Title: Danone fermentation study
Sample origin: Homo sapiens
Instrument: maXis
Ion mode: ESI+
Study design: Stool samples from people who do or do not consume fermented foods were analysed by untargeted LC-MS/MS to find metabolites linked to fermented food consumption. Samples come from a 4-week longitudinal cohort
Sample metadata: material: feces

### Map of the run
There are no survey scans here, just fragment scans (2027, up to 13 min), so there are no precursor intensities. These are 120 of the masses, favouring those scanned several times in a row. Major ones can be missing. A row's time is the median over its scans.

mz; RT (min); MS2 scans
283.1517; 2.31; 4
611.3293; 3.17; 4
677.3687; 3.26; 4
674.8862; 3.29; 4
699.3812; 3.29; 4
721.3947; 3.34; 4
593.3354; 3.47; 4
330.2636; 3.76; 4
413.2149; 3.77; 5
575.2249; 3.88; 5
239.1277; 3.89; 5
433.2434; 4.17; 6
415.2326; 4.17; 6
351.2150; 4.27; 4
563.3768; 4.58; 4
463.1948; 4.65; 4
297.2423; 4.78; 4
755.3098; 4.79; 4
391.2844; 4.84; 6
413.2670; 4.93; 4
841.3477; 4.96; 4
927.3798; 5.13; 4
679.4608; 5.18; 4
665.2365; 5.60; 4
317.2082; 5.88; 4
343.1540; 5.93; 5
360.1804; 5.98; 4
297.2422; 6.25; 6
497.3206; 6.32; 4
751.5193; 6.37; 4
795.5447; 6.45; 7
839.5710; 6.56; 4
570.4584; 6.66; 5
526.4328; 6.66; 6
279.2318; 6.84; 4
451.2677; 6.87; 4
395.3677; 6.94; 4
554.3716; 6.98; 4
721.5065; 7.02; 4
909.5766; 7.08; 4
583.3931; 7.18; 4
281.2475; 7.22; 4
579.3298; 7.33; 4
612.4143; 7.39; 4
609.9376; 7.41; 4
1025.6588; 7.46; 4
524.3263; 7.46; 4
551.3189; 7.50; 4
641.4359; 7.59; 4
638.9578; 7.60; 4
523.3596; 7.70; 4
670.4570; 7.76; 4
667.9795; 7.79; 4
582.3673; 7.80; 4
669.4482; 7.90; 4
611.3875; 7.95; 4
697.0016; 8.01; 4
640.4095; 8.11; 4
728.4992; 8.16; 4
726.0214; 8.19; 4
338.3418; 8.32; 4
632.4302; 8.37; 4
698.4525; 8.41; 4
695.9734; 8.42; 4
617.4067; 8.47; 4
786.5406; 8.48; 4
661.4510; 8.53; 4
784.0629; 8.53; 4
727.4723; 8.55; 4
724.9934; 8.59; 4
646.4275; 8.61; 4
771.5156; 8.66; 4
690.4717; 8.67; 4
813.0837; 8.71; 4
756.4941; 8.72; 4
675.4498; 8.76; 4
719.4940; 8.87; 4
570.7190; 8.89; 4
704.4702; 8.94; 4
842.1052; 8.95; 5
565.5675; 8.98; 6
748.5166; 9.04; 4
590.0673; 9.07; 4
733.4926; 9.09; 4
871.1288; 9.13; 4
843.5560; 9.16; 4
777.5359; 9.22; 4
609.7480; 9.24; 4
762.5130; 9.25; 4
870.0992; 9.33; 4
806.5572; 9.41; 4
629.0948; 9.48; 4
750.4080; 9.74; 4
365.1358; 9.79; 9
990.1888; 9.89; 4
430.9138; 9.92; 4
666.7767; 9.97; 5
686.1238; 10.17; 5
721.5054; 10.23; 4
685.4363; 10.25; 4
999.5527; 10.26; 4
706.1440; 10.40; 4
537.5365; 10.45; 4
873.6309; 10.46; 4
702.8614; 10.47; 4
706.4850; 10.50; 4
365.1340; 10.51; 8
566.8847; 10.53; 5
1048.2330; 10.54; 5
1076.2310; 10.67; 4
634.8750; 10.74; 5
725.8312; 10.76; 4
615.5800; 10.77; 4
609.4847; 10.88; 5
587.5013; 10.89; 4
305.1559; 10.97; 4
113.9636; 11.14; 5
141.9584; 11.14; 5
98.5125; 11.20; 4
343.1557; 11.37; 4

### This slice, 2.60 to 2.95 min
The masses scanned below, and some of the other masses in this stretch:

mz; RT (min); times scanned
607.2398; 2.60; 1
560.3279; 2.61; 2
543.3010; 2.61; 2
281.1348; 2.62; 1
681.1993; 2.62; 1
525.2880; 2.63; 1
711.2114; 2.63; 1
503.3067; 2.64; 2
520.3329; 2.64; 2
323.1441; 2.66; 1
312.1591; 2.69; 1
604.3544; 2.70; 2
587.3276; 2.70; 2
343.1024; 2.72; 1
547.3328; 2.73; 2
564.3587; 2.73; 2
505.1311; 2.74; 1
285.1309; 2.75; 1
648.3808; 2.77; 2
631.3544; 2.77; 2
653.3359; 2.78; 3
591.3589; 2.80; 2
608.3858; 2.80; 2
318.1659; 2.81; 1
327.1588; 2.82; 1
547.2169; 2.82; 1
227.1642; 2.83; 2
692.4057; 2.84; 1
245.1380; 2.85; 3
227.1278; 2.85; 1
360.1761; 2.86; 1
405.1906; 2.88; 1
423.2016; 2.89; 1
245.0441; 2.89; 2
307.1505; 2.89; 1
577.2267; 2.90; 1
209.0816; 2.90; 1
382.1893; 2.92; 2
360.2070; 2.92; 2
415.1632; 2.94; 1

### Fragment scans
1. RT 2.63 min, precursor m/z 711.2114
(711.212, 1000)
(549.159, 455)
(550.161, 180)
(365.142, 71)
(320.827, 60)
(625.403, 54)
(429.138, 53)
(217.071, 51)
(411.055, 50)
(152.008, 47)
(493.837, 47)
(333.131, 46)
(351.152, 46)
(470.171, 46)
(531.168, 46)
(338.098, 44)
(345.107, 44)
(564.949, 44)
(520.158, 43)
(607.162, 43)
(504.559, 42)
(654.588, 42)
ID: Best ion formula, uncertain: C30H40NaO18+.
Assigned peaks:
- 711.212 precursor
- 217.071 C9H13O6+
Candidates for C30H40O18 [M+Na]+, with the chance of each:
- C=CC1C(OC2OC(CO)C(O)C(O)C2O)OC=C(C(=O)O)C1CCOC(=O)c1ccc(OC2OC(CO)C(O)C(O)C2O)c(OC)c1 11%
- not listed 89%

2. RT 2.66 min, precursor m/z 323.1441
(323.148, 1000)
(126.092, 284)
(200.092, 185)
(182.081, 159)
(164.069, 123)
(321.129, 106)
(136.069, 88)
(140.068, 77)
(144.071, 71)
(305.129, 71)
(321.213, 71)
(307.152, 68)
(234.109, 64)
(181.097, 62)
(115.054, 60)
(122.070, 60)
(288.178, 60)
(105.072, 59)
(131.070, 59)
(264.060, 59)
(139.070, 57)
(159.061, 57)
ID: Fragments with one fitting formula: 131.070 C6H11O3+, 126.092 C7H12NO+, 115.054 C9H7+. Candidate ion formulas, none certain: C12H23N2O8+, score 0.09. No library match.

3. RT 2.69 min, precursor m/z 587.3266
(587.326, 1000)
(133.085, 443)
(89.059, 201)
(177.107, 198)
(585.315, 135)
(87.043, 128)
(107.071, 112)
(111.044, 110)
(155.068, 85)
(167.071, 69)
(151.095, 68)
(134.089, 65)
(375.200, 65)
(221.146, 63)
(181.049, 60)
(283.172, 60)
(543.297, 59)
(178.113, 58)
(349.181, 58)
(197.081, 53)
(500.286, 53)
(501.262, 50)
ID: Best ion formula, uncertain: C26H51O14+. Another ion of the same compound would help confirm this.

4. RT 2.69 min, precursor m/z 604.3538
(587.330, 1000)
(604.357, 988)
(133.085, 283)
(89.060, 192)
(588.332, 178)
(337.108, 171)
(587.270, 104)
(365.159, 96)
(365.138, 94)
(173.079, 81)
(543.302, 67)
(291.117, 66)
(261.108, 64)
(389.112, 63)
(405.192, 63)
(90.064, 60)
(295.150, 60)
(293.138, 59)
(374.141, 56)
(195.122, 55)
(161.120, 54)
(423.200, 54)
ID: Ion formula C26H54NO14+; adduct and structure open. This scan alone may not settle the call.

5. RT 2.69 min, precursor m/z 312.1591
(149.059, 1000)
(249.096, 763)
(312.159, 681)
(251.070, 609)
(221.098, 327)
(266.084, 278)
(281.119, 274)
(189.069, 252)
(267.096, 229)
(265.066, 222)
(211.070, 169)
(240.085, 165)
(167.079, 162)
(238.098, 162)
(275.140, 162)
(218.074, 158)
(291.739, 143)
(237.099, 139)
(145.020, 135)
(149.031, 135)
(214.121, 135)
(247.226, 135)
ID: Ion formula C19H22NO3+; adduct and structure open. Some main peaks are unassigned, so the spectrum may be mixed.

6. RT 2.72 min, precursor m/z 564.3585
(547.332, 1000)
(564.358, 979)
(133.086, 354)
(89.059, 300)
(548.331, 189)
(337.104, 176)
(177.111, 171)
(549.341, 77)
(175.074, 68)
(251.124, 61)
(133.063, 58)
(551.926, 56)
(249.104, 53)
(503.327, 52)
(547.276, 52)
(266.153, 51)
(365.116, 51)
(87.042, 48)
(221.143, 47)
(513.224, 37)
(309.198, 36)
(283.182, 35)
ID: Likely dodecaethylene glycol, OCCOCCOCCOCCOCCOCCOCCOCCOCCOCCOCCOCCO (C24H50O13, [M+NH4]+). This scan alone may not settle the call.
Assigned peaks:
- 564.358 precursor
- 547.332 C24H51O13+ loss of NH3
- 266.153 C18H20NO+
- 177.111 C8H17O4+ (piece *CCOCCOCCOCCO)
- 175.074 C11H11O2+
- 133.086 C6H13O3+ (piece *CCOCCOCCO)
- 89.059 C4H9O2+ (piece *CCOCCO)
Candidates for C24H50O13 [M+NH4]+, with the chance of each:
- dodecaethylene glycol, OCCOCCOCCOCCOCCOCCOCCOCCOCCOCCOCCOCCO 78%
- not listed 22%

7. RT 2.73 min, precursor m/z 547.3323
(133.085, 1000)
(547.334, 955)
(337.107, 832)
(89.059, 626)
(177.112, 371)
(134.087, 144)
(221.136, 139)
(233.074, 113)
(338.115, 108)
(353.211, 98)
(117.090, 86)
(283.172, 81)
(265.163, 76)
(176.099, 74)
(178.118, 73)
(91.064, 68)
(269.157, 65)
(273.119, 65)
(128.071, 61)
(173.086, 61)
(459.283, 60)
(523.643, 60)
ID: Appears at about the same time as scan 6, and the two masses fit one molecule, C24H50O13, as [M+NH4]+ there and [M+H]+ here. Likely dodecaethylene glycol, OCCOCCOCCOCCOCCOCCOCCOCCOCCOCCOCCOCCO (C24H50O13, [M+H]+). This scan alone may not settle the call.
Assigned peaks:
- 547.334 precursor
- 177.112 C8H17O4+ (piece *CCOCCOCCOCCO)
- 133.085 C6H13O3+ (piece *CCOCCOCCO)
- 117.090 C6H13O2+
- 89.059 C4H9O2+ (piece *CCOCCO)
Candidates for C24H50O13 [M+H]+, with the chance of each:
- dodecaethylene glycol, OCCOCCOCCOCCOCCOCCOCCOCCOCCOCCOCCOCCO 74%
- OCCOCCOCCOCCOCCOCCCCOCCOCCOCCOCCOCCOO 11%
- COC(COCCOCCOCCOCCOCCOCCOCCOCCOCCOCCO)OC 4%
- not listed 11%

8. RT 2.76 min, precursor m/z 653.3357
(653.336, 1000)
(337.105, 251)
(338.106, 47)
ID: C28H54NaO15+; most likely C28H54O15 as [M+Na]+. No structure assigned. Another ion of the same compound would help confirm this.

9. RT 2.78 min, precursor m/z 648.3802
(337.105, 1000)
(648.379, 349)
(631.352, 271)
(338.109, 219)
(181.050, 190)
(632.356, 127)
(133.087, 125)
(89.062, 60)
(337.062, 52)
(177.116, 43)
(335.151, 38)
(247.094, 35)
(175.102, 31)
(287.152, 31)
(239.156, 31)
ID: Appears at about the same time as scan 8, and together they fit one molecule, C28H54O15, as [M+Na]+ there and [M+NH4]+ here. The ion is then C28H58NO15+.
Assigned peaks:
- 648.379 precursor
- 631.352 C28H55O15+ loss of NH3
- 337.105 C20H17O5+
- 337.062 C8H17O14+
- 181.050 C9H9O4+

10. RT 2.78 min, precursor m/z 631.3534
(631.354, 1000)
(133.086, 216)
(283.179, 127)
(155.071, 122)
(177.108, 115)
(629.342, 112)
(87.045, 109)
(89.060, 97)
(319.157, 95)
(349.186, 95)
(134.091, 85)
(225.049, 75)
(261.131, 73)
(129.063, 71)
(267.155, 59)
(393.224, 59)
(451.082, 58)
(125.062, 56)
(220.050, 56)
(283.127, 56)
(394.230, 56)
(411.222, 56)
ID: Appears at about the same time as scan 8, and together they fit one molecule, C28H54O15, as [M+Na]+ there and [M+H]+ here. The ion is then C28H55O15+.

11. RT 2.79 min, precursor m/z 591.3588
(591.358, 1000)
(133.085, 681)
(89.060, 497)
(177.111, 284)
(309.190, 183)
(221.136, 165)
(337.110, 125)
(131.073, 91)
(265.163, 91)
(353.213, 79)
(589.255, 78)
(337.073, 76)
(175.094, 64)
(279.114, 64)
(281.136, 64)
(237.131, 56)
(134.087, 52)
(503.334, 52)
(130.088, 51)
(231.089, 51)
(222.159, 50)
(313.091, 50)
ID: Likely HO-PEG13-OH, OCCOCCOCCOCCOCCOCCOCCOCCOCCOCCOCCOCCOCCO (C26H54O14, [M+H]+). Class: Organooxygen compounds.
Assigned peaks:
- 591.358 precursor
- 313.091 C14H17O8+
- 309.190 C14H29O7+ (piece *CCOCCOCCOCCOCCOCCOCCO)
- 265.163 C12H25O6+ (piece *CCOCCOCCOCCOCCOCCO)
- 177.111 C8H17O4+ (piece *CCOCCOCCOCCO)
- 133.085 C6H13O3+ (piece *CCOCCOCCO)
- 89.060 C4H9O2+ (piece *CCOCCO)
Candidates for C26H54O14 [M+H]+, with the chance of each:
- HO-PEG13-OH, OCCOCCOCCOCCOCCOCCOCCOCCOCCOCCOCCOCCOCCO 83%
- not listed 17%

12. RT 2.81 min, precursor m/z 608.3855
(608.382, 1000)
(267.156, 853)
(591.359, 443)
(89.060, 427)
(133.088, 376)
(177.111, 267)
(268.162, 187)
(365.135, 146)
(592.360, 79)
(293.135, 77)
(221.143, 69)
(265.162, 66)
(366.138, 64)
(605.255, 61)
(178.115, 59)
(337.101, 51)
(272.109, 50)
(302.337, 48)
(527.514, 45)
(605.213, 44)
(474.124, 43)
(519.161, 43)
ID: Elutes with scan 11, and the two masses fit one molecule, C26H54O14, as [M+H]+ there and [M+NH4]+ here. So this ion is probably C26H58NO14+.
Assigned peaks:
- 608.382 precursor
- 591.359 C26H55O14+ loss of NH3
- 177.111 C8H17O4+
- 89.060 C4H9O2+

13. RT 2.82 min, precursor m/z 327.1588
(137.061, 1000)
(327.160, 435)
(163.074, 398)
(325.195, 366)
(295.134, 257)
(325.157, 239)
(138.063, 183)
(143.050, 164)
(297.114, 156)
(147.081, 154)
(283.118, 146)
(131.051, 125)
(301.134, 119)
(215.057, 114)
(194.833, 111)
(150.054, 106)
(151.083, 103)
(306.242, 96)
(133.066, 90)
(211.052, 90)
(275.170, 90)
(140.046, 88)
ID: Ion formula C20H23O4+; adduct and structure open.

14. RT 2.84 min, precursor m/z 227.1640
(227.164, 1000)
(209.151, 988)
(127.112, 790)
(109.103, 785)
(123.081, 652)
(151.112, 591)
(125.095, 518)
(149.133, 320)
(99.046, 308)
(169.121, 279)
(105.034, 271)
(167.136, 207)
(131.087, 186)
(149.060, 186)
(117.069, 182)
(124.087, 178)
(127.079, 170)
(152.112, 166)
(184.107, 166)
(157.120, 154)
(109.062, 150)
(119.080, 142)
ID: Ion formula C13H23O3+; adduct and structure open.

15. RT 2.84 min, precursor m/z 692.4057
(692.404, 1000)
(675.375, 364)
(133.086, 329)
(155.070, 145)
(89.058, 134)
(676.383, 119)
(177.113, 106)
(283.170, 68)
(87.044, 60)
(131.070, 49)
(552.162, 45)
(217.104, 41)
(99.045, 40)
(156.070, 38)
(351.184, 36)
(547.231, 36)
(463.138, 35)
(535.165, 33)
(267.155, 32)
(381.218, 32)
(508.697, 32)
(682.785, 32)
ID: C30H62NO16+; most likely C30H58O16 as [M+NH4]+. No structure assigned. This scan alone may not settle the call.
Assigned peaks:
- 692.404 precursor
- 675.375 C30H59O16+ loss of NH3
- 283.170 C19H23O2+
- 155.070 C8H11O3+
- 133.086 C6H13O3+
- 131.070 C6H11O3+
- 87.044 C4H7O2+
Candidates for C30H58O16 [M+NH4]+, with the chance of each:
- OCCOCCOCCOCCOCCOCCOC1COC2C(OCCOCCOCCOCCOCCOCCO)COC12 (in silico) 7%
- O=C(O)CCCCC(=O)OCCOCCOCCOCCOCCOCCOCCOCCOCCOCCOCCOCCO 3%
- O=C(CCCCC(=O)OCCOCCOCCOCCOCCOCCO)OCCOCCOCCOCCOCCOCCO (in silico) 3%
- not listed 87%

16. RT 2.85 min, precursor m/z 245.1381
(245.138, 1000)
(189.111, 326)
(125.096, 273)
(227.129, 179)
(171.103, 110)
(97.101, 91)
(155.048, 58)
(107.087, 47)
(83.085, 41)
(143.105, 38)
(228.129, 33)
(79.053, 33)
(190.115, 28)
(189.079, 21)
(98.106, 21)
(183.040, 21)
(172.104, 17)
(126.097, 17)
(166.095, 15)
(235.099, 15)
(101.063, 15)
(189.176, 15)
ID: Ion formula C12H21O5+; adduct and structure open. This scan alone may not settle the call.
Assigned peaks:
- 245.138 precursor
- 189.111 C9H17O4+ loss of C3H4O
- 125.096 C8H13O+
- 97.101 C7H13+
- 83.085 C6H11+

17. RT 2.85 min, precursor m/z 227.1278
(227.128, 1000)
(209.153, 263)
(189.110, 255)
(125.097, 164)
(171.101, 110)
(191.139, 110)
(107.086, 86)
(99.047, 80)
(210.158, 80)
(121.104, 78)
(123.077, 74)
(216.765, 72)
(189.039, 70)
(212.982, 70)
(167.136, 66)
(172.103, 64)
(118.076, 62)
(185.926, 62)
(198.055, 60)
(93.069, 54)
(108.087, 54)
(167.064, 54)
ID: Best ion formula, uncertain: C12H19O4+.

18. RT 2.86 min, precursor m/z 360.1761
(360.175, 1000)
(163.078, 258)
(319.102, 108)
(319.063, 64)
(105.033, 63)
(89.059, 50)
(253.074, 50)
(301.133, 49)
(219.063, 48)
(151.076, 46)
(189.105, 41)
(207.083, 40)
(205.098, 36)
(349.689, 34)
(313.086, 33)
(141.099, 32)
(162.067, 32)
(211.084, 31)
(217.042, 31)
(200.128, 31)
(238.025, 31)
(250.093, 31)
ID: Fragments with one fitting formula: 89.059 C4H9O2+. No confident formula. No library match.

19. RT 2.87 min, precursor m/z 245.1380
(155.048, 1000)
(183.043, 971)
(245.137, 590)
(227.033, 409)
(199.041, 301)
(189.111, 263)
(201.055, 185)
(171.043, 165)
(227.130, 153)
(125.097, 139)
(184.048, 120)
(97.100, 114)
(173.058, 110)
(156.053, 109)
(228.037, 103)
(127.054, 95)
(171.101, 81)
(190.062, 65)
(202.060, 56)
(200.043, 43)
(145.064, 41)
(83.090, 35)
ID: Best ion formula, uncertain: C12H21O5+. This scan alone may not settle the call.

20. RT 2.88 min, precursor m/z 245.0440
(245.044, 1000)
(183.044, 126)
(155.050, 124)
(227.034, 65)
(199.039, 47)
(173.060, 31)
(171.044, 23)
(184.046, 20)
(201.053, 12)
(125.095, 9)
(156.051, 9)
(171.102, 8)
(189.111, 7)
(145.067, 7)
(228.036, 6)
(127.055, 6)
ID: [M+H]+ of C13H8O5; probably Urolithin C, O=c1oc2cc(O)ccc2c2cc(O)c(O)cc12 or a near isomer. Class: Coumarins and derivatives.
Assigned peaks:
- 245.044 precursor
- 227.034 C13H7O4+ loss of H2O
- 201.053 C12H9O3+ loss of CO2
- 199.039 C12H7O3+ loss of CH2O2
- 183.044 C12H7O2+ loss of CH2O3
- 173.060 C11H9O2+ loss of C2O3
- 171.044 C11H7O2+ loss of C2H2O3
- 155.050 C11H7O+ loss of C2H2O4
- 127.055 C10H7+
Candidates for C13H8O5 [M+H]+, with the chance of each:
- Urolithin C, O=c1oc2cc(O)ccc2c2cc(O)c(O)cc12 39%
- 4,9,10-trihydroxybenzo[c]chromen-6-one, O=c1oc2c(O)cccc2c2c(O)c(O)ccc12 5%
- not listed 56%

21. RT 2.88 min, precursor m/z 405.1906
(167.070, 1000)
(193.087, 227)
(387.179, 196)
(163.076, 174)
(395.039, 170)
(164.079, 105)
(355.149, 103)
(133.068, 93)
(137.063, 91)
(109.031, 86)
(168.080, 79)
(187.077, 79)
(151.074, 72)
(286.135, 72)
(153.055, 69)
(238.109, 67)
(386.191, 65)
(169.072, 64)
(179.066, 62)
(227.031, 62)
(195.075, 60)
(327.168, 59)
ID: C22H29O7+; most likely C22H28O7 as [M+H]+. No structure assigned.
Assigned peaks:
- 387.179 C22H27O6+ loss of H2O
- 193.087 C11H13O3+
- 167.070 C9H11O3+
- 153.055 C8H9O3+
- 151.074 C9H11O2+

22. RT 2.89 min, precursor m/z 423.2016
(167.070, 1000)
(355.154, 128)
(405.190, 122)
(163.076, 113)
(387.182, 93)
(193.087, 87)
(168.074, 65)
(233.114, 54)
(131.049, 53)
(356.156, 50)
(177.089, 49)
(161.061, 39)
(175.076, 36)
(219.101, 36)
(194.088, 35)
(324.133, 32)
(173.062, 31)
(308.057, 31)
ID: [M+H]+ of C22H30O8; best candidate, uncertain: 5,5'-Dimethoxysecoisolariciresinol, COc1cc(CC(CO)C(CO)Cc2cc(OC)c(O)c(OC)c2)cc(OC)c1O.
Assigned peaks:
- 405.190 C22H29O7+ loss of H2O
- 387.182 C22H27O6+ loss of 2 H2O
- 355.154 C21H23O5+
- 167.070 C9H11O3+
- 163.076 C10H11O2+
- 131.049 C9H7O+
Candidates for C22H30O8 [M+H]+, with the chance of each:
- 5,5'-Dimethoxysecoisolariciresinol, COc1cc(CC(CO)C(CO)Cc2cc(OC)c(O)c(OC)c2)cc(OC)c1O 56%
- not listed 44%

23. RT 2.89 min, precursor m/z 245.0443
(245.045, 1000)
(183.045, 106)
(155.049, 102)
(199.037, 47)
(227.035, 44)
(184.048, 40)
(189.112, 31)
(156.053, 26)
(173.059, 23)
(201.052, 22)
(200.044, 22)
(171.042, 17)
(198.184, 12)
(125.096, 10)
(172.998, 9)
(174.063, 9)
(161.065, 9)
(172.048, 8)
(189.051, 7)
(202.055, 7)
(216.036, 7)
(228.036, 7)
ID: Ion formula C13H9O5+; adduct and structure open. This scan alone may not settle the call.

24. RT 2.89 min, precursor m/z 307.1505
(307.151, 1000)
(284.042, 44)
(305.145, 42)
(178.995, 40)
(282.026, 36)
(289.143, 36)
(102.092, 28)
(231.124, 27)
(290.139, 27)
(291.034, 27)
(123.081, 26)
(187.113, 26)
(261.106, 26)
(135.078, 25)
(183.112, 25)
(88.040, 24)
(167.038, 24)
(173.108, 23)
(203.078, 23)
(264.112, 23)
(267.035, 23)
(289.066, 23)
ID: Best ion formula, uncertain: C15H24NaO5+. This scan alone may not settle the call.

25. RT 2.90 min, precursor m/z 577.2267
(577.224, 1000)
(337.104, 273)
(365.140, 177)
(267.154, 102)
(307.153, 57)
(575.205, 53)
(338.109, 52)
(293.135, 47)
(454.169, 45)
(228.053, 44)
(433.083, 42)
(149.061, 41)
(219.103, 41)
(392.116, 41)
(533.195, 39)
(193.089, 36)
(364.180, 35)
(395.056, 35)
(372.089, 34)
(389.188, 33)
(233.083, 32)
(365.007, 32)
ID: Best ion formula, uncertain: C27H38NaO12+. This scan alone may not settle the call.

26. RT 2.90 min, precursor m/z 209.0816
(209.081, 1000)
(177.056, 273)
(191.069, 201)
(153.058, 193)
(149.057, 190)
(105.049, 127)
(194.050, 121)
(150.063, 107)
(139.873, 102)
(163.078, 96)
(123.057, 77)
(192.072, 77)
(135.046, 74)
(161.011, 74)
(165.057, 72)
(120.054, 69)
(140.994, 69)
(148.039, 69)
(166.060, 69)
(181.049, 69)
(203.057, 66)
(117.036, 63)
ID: Best ion formula, uncertain: C11H13O4+.

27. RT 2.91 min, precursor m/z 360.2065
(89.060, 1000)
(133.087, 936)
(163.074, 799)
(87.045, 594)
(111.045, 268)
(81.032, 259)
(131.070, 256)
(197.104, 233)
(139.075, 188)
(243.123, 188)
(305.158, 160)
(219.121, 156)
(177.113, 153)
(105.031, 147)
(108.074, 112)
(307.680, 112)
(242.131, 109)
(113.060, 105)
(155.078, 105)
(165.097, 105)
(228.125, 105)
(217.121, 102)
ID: Fragments with one fitting formula: 113.060 C6H9O2+, 111.045 C6H7O2+, 89.060 C4H9O2+, 87.045 C4H7O2+. No confident formula. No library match.

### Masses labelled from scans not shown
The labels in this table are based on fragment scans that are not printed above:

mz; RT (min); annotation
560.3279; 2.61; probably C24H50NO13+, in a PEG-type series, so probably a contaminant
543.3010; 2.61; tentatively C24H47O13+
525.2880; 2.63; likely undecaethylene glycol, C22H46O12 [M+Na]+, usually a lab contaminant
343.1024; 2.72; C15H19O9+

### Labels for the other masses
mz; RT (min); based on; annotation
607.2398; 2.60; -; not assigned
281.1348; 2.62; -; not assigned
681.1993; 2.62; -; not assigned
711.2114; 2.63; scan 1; tentatively C30H40NaO18+
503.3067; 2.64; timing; probably [M+H]+ of the molecule that gives 525.2880 (likely undecaethylene glycol), usually a lab contaminant
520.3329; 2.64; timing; probably [M+NH4]+ of the molecule that gives 525.2880 (likely undecaethylene glycol), usually a lab contaminant
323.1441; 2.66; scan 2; not assigned
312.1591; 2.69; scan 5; probably C19H22NO3+ (the spectrum may be mixed)
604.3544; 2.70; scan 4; probably C26H54NO14+, in a PEG-type series, so probably a contaminant
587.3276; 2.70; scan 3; tentatively C26H51O14+
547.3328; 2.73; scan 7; likely dodecaethylene glycol, C24H50O13 [M+H]+, usually a lab contaminant
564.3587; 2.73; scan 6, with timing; probably [M+NH4]+ of the molecule that gives 547.3328 (likely dodecaethylene glycol), usually a lab contaminant
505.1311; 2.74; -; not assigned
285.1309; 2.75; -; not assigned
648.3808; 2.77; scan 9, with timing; probably [M+NH4]+ of the molecule that gives 653.3359 (C28H54O15)
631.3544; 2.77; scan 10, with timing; probably [M+H]+ of the molecule that gives 653.3359 (C28H54O15)
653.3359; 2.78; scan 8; probably C28H54O15 [M+Na]+
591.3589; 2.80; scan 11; likely HO-PEG13-OH, C26H54O14 [M+H]+, usually a lab contaminant
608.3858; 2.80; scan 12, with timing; probably [M+NH4]+ of the molecule that gives 591.3589 (likely HO-PEG13-OH), usually a lab contaminant
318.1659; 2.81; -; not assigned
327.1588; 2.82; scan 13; probably C20H23O4+
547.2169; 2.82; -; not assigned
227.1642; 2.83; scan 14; probably C13H23O3+
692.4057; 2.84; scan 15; probably C30H58O16 [M+NH4]+, in a PEG-type series, so probably a contaminant
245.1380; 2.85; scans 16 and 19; probably C12H21O5+
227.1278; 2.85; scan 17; tentatively C12H19O4+
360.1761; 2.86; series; probably an ethoxylated polymer, in a series with steps of C2H4O
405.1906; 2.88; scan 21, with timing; probably [M+H-H2O]+ of the molecule that gives 423.2016 (tentatively 5,5'-Dimethoxysecoisolariciresinol)
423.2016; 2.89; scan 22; tentatively 5,5'-Dimethoxysecoisolariciresinol, C22H30O8 [M+H]+
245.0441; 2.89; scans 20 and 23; likely Urolithin C or an isomer, C13H8O5 [M+H]+
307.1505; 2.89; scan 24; tentatively C15H24NaO5+
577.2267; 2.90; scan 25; tentatively C27H38NaO12+
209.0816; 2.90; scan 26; tentatively C11H13O4+
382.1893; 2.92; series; probably an ethoxylated polymer, in a series with steps of C2H4O
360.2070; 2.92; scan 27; not assigned
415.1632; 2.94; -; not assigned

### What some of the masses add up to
- At 2.63 min, 3 masses probably come from one molecule, likely undecaethylene glycol (C22H46O12), usually a lab contaminant: 525.2880 [M+Na]+, 503.3067 [M+H]+ and 520.3329 [M+NH4]+.
- At 2.73 min, 2 masses probably come from one molecule, likely dodecaethylene glycol (C24H50O13), usually a lab contaminant: 547.3328 [M+H]+ and 564.3587 [M+NH4]+.
- At 2.78 min, 3 masses probably come from one molecule, C28H54O15: 653.3359 [M+Na]+, 631.3544 [M+H]+ and 648.3808 [M+NH4]+.
- At 2.80 min, 2 masses probably come from one molecule, likely HO-PEG13-OH (C26H54O14), usually a lab contaminant: 591.3589 [M+H]+ and 608.3858 [M+NH4]+.
- At 2.89 min, 2 masses probably come from one molecule, tentatively 5,5'-Dimethoxysecoisolariciresinol (C22H30O8): 423.2016 [M+H]+ and 405.1906 [M+H-H2O]+.